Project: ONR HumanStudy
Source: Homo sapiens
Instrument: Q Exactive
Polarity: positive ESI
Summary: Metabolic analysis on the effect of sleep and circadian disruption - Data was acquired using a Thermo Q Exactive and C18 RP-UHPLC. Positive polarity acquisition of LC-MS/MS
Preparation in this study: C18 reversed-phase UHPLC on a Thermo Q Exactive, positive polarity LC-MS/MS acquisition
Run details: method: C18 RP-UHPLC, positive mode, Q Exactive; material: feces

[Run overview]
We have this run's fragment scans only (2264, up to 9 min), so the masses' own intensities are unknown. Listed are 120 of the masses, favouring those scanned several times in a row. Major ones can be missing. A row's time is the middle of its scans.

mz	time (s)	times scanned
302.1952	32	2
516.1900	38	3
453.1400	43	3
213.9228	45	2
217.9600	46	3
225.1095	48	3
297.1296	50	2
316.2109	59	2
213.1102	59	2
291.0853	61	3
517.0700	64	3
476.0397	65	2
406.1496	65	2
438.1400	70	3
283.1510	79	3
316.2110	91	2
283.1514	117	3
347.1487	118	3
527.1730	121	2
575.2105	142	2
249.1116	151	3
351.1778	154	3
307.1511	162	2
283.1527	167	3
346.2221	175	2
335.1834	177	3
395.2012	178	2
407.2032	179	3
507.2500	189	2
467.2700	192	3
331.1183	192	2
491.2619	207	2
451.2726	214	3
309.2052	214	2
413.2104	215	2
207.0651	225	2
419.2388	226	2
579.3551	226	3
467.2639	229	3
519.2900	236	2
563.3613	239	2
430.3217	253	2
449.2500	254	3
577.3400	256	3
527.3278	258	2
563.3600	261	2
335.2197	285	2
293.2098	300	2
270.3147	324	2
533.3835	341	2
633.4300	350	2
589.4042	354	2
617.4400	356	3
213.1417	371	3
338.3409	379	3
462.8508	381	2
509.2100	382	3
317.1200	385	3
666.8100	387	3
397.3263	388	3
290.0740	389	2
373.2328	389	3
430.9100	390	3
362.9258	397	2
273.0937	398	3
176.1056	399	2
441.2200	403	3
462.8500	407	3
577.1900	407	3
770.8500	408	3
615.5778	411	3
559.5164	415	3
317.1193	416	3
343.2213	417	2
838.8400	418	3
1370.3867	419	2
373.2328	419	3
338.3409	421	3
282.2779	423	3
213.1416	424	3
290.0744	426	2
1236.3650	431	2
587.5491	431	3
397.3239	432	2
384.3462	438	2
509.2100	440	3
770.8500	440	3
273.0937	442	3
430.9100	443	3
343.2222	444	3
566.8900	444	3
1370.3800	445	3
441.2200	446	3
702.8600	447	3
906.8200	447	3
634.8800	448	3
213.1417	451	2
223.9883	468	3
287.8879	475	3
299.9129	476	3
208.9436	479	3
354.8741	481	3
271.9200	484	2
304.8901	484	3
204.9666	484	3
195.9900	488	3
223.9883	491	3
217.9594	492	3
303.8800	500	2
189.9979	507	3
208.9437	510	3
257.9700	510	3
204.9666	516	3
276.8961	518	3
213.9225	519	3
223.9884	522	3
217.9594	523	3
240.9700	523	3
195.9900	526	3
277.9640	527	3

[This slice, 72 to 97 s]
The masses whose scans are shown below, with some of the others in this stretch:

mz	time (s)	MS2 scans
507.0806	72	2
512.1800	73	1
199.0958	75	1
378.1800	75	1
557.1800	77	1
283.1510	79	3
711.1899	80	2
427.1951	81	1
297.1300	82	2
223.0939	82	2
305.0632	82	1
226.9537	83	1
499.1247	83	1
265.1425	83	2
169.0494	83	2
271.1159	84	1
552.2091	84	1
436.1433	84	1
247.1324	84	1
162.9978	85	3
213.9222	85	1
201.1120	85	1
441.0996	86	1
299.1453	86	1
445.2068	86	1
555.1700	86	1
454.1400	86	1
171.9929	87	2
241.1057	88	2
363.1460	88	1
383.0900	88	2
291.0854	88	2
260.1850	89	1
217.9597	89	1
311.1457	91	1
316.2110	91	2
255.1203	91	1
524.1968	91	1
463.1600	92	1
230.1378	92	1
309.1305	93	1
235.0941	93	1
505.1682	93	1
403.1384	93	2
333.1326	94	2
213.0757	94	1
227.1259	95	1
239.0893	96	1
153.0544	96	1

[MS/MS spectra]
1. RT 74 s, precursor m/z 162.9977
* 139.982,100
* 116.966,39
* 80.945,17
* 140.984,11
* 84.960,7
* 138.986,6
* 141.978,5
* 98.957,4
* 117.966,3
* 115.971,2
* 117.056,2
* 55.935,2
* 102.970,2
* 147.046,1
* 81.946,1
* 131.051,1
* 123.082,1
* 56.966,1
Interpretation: Reads as inorganic or metal-containing ion.

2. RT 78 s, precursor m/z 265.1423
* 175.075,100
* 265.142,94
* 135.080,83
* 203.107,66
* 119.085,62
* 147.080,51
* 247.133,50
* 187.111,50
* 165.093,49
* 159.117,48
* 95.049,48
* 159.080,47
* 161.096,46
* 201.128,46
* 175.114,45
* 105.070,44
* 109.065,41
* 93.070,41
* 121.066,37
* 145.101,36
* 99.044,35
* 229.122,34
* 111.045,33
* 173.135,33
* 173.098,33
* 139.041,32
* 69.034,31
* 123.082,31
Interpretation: Composition C15H21O4+; not identified further. This scan alone may not settle the call.
Peak assignments: 69.034 C4H5O+; 93.070 C7H9+; 95.049 C6H7O+; 99.044 C5H7O2+; 105.070 C8H9+; 109.065 C7H9O+; 111.045 C6H7O2+; 119.085 C9H11+; 121.066 C8H9O+; 135.080 C9H11O+; 145.101 C11H13+; 147.080 C10H11O+; 159.080 C11H11O+; 159.117 C12H15+; 161.096 C11H13O+; 175.075 C11H11O2+ (loss of C4H10O2); 187.111 C13H15O+ (loss of C2H6O3); 201.128 C14H17O+ (loss of CH2O2 + H2O); 203.107 C13H15O2+ (loss of C2H6O2); 229.122 C15H17O2+ (loss of 2 H2O); 247.133 C15H19O3+ (loss of H2O); 265.142 precursor

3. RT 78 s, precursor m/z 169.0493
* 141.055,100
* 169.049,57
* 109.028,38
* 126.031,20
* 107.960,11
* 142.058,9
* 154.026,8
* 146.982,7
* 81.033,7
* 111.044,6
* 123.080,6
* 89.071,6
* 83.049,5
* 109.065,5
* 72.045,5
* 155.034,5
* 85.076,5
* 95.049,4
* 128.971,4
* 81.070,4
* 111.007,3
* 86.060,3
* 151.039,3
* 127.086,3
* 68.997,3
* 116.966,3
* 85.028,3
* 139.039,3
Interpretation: C8H9O4+; most likely C8H8O4 as [M+H]+. No structure assigned.
Peak assignments: 81.033 C5H5O+ (loss of C3H4O3); 81.070 C6H9+ (loss of C2O4); 83.049 C5H7O+ (loss of C3H2O3); 95.049 C6H7O+ (loss of C2H2O3); 109.028 C6H5O2+ (loss of C2H4O2); 111.044 C6H7O2+ (loss of C2H2O2); 141.055 C7H9O3+ (loss of CO); 155.034 C7H7O4+ (loss of CH2); 169.049 precursor

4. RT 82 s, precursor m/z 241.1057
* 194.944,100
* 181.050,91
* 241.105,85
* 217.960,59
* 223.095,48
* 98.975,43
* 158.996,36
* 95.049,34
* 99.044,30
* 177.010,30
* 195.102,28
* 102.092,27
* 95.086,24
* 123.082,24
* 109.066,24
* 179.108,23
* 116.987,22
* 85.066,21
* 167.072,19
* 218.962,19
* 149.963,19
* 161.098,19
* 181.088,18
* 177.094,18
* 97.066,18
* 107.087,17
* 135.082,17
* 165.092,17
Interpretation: Tentative composition C12H17O5+. This scan alone may not settle the call.
Peak assignments: 85.066 C5H9O+; 95.049 C6H7O+; 95.086 C7H11+; 97.066 C6H9O+; 99.044 C5H7O2+; 107.087 C8H11+; 109.066 C7H9O+; 135.082 C9H11O+; 165.092 C10H13O2+ (loss of C2H4O3); 179.108 C11H15O2+ (loss of CH2O3); 181.050 C9H9O4+ (loss of C3H8O); 195.102 C11H15O3+ (loss of CH2O2); 223.095 C12H15O4+ (loss of H2O); 241.105 precursor

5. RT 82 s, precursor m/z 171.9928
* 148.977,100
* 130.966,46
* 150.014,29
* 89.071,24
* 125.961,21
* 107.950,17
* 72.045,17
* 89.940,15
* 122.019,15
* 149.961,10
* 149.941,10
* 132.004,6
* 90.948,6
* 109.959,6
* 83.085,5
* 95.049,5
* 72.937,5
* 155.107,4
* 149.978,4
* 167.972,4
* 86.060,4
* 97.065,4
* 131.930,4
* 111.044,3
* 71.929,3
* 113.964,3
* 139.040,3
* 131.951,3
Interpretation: Reads as inorganic or metal-containing ion. This scan alone may not settle the call.

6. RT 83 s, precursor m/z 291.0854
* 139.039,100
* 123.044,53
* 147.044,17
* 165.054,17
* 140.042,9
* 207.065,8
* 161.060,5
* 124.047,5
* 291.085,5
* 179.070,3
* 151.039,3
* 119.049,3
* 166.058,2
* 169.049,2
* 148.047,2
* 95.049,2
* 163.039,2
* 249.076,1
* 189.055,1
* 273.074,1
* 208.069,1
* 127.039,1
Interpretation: Putatively epicatechin (C15H14O6, [M+H]+): Oc1cc(O)c2c(c1)OC(c1ccc(O)c(O)c1)C(O)C2 The spectrum does not separate it from 3`,4,4`,5,7-Pentahydroxyflavan (Oc1cc(O)c2c(c1)OC(c1ccc(O)c(O)c1)CC2O). Compound class: Flavonoids.
Peak assignments: 95.049 C6H7O+; 119.049 C8H7O+; 123.044 C7H7O2+; 127.039 C6H7O3+; 139.039 C7H7O3+; 147.044 C9H7O2+; 151.039 C8H7O3+; 161.060 C10H9O2+; 163.039 C9H7O3+; 165.054 C9H9O3+; 169.049 C8H9O4+; 179.070 C10H11O3+; 189.055 C11H9O3+; 207.065 C11H11O4+ (loss of C4H4O2); 291.085 precursor

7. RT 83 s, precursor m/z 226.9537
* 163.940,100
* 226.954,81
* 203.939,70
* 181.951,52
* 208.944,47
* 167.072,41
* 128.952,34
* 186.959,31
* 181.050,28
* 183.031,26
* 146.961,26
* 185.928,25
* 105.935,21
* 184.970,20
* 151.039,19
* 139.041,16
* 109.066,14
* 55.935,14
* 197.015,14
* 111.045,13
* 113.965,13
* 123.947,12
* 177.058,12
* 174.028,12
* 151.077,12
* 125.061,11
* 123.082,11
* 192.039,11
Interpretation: Reads as salt cluster ion.

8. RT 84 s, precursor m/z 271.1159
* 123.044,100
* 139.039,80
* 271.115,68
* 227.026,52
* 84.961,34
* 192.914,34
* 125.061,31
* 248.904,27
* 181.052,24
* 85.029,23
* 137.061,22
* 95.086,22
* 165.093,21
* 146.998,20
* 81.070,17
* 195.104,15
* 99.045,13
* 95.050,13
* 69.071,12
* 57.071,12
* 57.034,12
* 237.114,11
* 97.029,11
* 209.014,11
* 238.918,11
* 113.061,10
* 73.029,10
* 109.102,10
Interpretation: Tentative composition C13H19O6+. This spectrum alone may not be enough to confirm it.
Peak assignments: 57.034 C3H5O+; 57.071 C4H9+; 69.071 C5H9+; 73.029 C3H5O2+; 81.070 C6H9+; 85.029 C4H5O2+; 95.050 C6H7O+; 95.086 C7H11+; 97.029 C5H5O2+; 99.045 C5H7O2+; 109.102 C8H13+; 113.061 C6H9O2+; 123.044 C7H7O2+; 125.061 C7H9O2+; 137.061 C8H9O2+; 139.039 C7H7O3+; 165.093 C10H13O2+; 271.115 precursor

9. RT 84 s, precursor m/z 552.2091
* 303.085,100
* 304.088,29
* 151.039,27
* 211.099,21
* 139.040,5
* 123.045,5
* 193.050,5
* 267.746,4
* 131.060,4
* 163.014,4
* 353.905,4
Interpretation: Tentative composition C26H34NO12+.
Peak assignments: 123.045 C7H7O2+; 139.040 C7H7O3+; 151.039 C8H7O3+; 193.050 C10H9O4+; 303.085 C16H15O6+

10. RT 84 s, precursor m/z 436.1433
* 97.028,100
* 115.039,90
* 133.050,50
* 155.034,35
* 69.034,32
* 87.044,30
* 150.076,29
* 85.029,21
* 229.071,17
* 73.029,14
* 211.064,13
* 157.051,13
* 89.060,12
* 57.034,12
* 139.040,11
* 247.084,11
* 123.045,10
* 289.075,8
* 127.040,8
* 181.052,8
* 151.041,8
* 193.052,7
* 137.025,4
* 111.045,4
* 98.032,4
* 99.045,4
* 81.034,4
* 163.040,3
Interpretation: Composition C17H26NO12+; not identified further.
Peak assignments: 57.034 C3H5O+; 69.034 C4H5O+; 73.029 C3H5O2+; 85.029 C4H5O2+; 87.044 C4H7O2+; 89.060 C4H9O2+; 97.028 C5H5O2+; 111.045 C6H7O2+; 115.039 C5H7O3+; 123.045 C7H7O2+; 127.040 C6H7O3+; 133.050 C5H9O4+; 137.025 C7H5O3+; 139.040 C7H7O3+; 150.076 C5H12NO4+; 155.034 C7H7O4+; 229.071 C10H13O6+; 289.075 C8H17O11+

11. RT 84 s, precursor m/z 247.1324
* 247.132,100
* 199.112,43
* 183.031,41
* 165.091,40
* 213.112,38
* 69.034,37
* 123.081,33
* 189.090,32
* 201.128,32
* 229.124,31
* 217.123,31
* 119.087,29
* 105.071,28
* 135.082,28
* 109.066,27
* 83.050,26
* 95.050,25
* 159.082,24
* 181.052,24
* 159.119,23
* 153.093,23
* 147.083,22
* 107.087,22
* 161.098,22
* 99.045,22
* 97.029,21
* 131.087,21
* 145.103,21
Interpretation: Composition C15H19O3+; not identified further.
Peak assignments: 69.034 C4H5O+; 83.050 C5H7O+; 95.050 C6H7O+; 97.029 C5H5O2+; 99.045 C5H7O2+; 105.071 C8H9+; 107.087 C8H11+; 109.066 C7H9O+; 119.087 C9H11+; 131.087 C10H11+; 135.082 C9H11O+; 165.091 C10H13O2+ (loss of C5H6O); 189.090 C12H13O2+ (loss of C3H6O); 199.112 C14H15O+ (loss of CH4O2); 201.128 C14H17O+ (loss of CH2O2); 217.123 C14H17O2+ (loss of CH2O); 229.124 C15H17O2+ (loss of H2O); 247.132 precursor

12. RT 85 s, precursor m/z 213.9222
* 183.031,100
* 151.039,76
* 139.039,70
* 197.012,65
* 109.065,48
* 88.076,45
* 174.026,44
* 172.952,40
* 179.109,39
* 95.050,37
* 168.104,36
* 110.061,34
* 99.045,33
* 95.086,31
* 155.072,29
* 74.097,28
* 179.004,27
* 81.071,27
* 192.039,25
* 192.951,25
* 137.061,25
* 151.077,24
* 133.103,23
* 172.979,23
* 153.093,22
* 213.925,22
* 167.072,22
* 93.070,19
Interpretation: Reads as inorganic or metal-containing ion. This scan alone may not settle the call.

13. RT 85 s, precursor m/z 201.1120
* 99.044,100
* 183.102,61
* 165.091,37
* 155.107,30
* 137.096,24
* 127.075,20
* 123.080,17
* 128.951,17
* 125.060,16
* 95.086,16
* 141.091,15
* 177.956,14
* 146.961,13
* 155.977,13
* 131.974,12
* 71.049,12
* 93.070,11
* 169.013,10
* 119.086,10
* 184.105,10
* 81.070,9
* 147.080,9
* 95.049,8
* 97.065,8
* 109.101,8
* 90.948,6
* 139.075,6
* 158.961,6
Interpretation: C10H17O4+; most likely C10H16O4 as [M+H]+. No structure assigned.
Candidates for C10H16O4 [M+H]+, with the chance of each: 6,9-dioxo-decanoic acid, CC(=O)CCC(=O)CCCCC(=O)O 31%; none of these 69%
Peak assignments: 71.049 C4H7O+; 81.070 C6H9+; 93.070 C7H9+; 95.049 C6H7O+; 95.086 C7H11+; 97.065 C6H9O+; 99.044 C5H7O2+; 109.101 C8H13+ (loss of C2H4O4); 119.086 C9H11+; 125.060 C7H9O2+ (loss of C3H8O2); 127.075 C7H11O2+ (loss of C3H6O2); 137.096 C9H13O+ (loss of CH2O2 + H2O); 139.075 C8H11O2+ (loss of C2H6O2); 141.091 C8H13O2+ (loss of C2H4O2); 147.080 C10H11O+ (loss of 3 H2O); 155.107 C9H15O2+ (loss of CH2O2); 165.091 C10H13O2+ (loss of 2 H2O); 183.102 C10H15O3+ (loss of H2O)

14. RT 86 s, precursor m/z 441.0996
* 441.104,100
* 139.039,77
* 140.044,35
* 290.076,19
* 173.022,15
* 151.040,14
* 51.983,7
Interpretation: C17H22NaO12+; most likely C17H22O12 as [M+Na]+. No structure assigned. This ion alone may not settle the call.
Peak assignments: 139.039 C7H7O3+; 151.040 C8H7O3+; 441.104 precursor

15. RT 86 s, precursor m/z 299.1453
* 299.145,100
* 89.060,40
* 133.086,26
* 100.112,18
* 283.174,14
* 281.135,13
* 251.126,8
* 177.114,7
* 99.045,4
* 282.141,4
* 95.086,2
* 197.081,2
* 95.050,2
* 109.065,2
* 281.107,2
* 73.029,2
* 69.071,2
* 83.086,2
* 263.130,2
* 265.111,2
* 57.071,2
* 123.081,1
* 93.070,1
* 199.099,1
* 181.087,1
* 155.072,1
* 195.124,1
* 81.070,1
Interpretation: C13H24NaO6+; most likely C13H24O6 as [M+Na]+. No structure assigned.
Peak assignments: 69.071 C5H9+; 73.029 C3H5O2+; 83.086 C6H11+; 89.060 C4H9O2+; 95.050 C6H7O+; 95.086 C7H11+; 99.045 C5H7O2+; 109.065 C7H9O+; 133.086 C6H13O3+; 197.081 C10H13O4+; 251.126 C12H20NaO4+ (loss of CH4O2); 281.135 C13H22NaO5+ (loss of H2O); 299.145 precursor

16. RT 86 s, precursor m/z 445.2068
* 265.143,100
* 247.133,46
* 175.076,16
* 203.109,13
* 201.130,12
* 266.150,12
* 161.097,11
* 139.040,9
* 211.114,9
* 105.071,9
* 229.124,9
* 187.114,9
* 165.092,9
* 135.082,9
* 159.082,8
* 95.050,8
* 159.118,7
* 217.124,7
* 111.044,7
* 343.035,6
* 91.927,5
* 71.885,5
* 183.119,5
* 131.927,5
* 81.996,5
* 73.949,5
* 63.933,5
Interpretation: Likely dihydrophaseic acid 4-O-glucoside, CC(C=CC1(O)C2(C)COC1(C)CC(OC1OC(CO)C(O)C(O)C1O)C2)=CC(=O)O or a close isomer (C21H32O10, [M+H]+). Class: Prenol lipids.
Peak assignments: 95.050 C6H7O+; 105.071 C8H9+; 111.044 C6H7O2+; 135.082 C9H11O+; 139.040 C7H7O3+; 159.082 C11H11O+; 159.118 C12H15+; 161.097 C11H13O+; 165.092 C10H13O2+; 175.076 C11H11O2+; 203.109 C13H15O2+; 217.124 C14H17O2+; 229.124 C15H17O2+; 247.133 C15H19O3+; 265.143 C15H21O4+

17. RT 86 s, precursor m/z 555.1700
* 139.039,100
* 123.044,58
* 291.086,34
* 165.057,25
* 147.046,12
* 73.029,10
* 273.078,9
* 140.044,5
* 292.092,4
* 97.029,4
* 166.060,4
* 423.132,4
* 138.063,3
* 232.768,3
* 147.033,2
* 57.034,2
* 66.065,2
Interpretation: C25H31O14+; most likely C25H30O14 as [M+H]+. No structure assigned. Class: Flavonoids.
Peak assignments: 73.029 C3H5O2+; 123.044 C7H7O2+; 139.039 C7H7O3+; 273.078 C15H13O5+; 291.086 C15H15O6+

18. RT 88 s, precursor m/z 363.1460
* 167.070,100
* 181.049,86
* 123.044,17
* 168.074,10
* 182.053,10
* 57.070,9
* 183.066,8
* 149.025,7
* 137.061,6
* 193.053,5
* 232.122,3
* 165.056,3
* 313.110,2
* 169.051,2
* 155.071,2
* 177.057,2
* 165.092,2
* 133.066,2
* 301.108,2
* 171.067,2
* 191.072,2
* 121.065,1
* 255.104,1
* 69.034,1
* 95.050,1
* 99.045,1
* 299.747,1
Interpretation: C19H23O7+; most likely C19H22O7 as [M+H]+. No structure assigned.
Peak assignments: 57.070 C4H9+; 123.044 C7H7O2+; 149.025 C8H5O3+; 167.070 C9H11O3+; 181.049 C9H9O4+; 183.066 C9H11O4+

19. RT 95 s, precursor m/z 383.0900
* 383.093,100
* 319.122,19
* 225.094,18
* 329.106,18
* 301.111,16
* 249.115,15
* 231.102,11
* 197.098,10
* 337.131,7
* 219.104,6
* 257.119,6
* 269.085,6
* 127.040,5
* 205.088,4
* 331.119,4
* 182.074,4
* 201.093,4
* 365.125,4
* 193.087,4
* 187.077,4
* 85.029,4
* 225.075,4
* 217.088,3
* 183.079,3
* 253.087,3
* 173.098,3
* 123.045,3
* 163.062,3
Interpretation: Composition C15H20NaO10+; not identified further. This ion alone may not settle the call.

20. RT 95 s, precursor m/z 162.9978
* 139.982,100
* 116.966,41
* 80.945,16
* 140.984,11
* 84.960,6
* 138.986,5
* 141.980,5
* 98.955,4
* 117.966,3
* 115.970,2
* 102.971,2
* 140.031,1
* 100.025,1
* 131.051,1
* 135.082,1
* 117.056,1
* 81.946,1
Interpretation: Reads as inorganic or metal-containing ion.

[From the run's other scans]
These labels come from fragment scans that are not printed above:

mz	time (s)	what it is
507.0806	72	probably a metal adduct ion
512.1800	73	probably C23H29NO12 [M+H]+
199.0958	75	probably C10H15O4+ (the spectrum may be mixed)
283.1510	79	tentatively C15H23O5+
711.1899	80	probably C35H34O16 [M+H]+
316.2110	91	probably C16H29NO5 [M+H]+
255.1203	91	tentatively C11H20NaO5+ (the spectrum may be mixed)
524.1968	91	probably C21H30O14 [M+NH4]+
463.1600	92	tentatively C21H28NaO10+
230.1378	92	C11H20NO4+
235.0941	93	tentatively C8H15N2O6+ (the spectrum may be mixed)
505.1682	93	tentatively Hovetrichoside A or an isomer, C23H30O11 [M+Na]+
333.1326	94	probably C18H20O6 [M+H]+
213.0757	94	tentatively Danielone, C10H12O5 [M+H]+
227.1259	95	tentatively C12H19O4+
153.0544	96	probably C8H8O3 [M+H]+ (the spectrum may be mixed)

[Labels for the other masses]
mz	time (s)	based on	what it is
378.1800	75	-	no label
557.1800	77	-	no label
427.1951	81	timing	probably [M+H-H2O]+ of the molecule that gives 445.2068 (likely dihydrophaseic acid 4-O-glucoside or an isomer)
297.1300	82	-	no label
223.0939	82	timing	probably [M+Na]+ of the molecule that gives 201.1120 (C10H16O4)
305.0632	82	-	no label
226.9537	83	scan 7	probably a salt cluster ion
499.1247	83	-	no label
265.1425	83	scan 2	probably C15H21O4+
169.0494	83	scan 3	probably C8H8O4 [M+H]+
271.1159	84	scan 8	tentatively C13H19O6+
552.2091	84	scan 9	tentatively C26H34NO12+
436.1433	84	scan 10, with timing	probably [M+NH4]+ of the molecule that gives 441.0996 (C17H22O12)
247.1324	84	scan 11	C15H19O3+
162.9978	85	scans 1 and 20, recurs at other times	probably an inorganic or metal-containing ion (perhaps background, or a peak's tail)
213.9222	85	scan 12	probably an inorganic or metal-containing ion
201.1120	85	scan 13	probably C10H16O4 [M+H]+
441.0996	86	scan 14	probably C17H22O12 [M+Na]+
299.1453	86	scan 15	probably C13H24O6 [M+Na]+
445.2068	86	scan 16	likely dihydrophaseic acid 4-O-glucoside or an isomer, C21H32O10 [M+H]+
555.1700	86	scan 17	probably C25H30O14 [M+H]+
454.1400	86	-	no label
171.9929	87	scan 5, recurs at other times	probably an inorganic or metal-containing ion (perhaps background, or a peak's tail)
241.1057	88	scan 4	tentatively C12H17O5+
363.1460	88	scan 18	probably C19H22O7 [M+H]+
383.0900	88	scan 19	probably C15H20NaO10+
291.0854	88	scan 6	putatively epicatechin or an isomer, C15H14O6 [M+H]+
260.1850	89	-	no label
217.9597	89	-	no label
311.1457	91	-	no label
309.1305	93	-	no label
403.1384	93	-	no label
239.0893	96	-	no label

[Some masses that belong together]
- At 85 s, 2 masses probably come from one molecule, C10H16O4: 201.1120 [M+H]+ and 223.0939 [M+Na]+.
- At 86 s, 2 masses probably come from one molecule, C17H22O12: 441.0996 [M+Na]+ and 436.1433 [M+NH4]+.
- At 86 s, 2 masses probably come from one molecule, likely dihydrophaseic acid 4-O-glucoside or an isomer (C21H32O10): 445.2068 [M+H]+ and 427.1951 [M+H-H2O]+.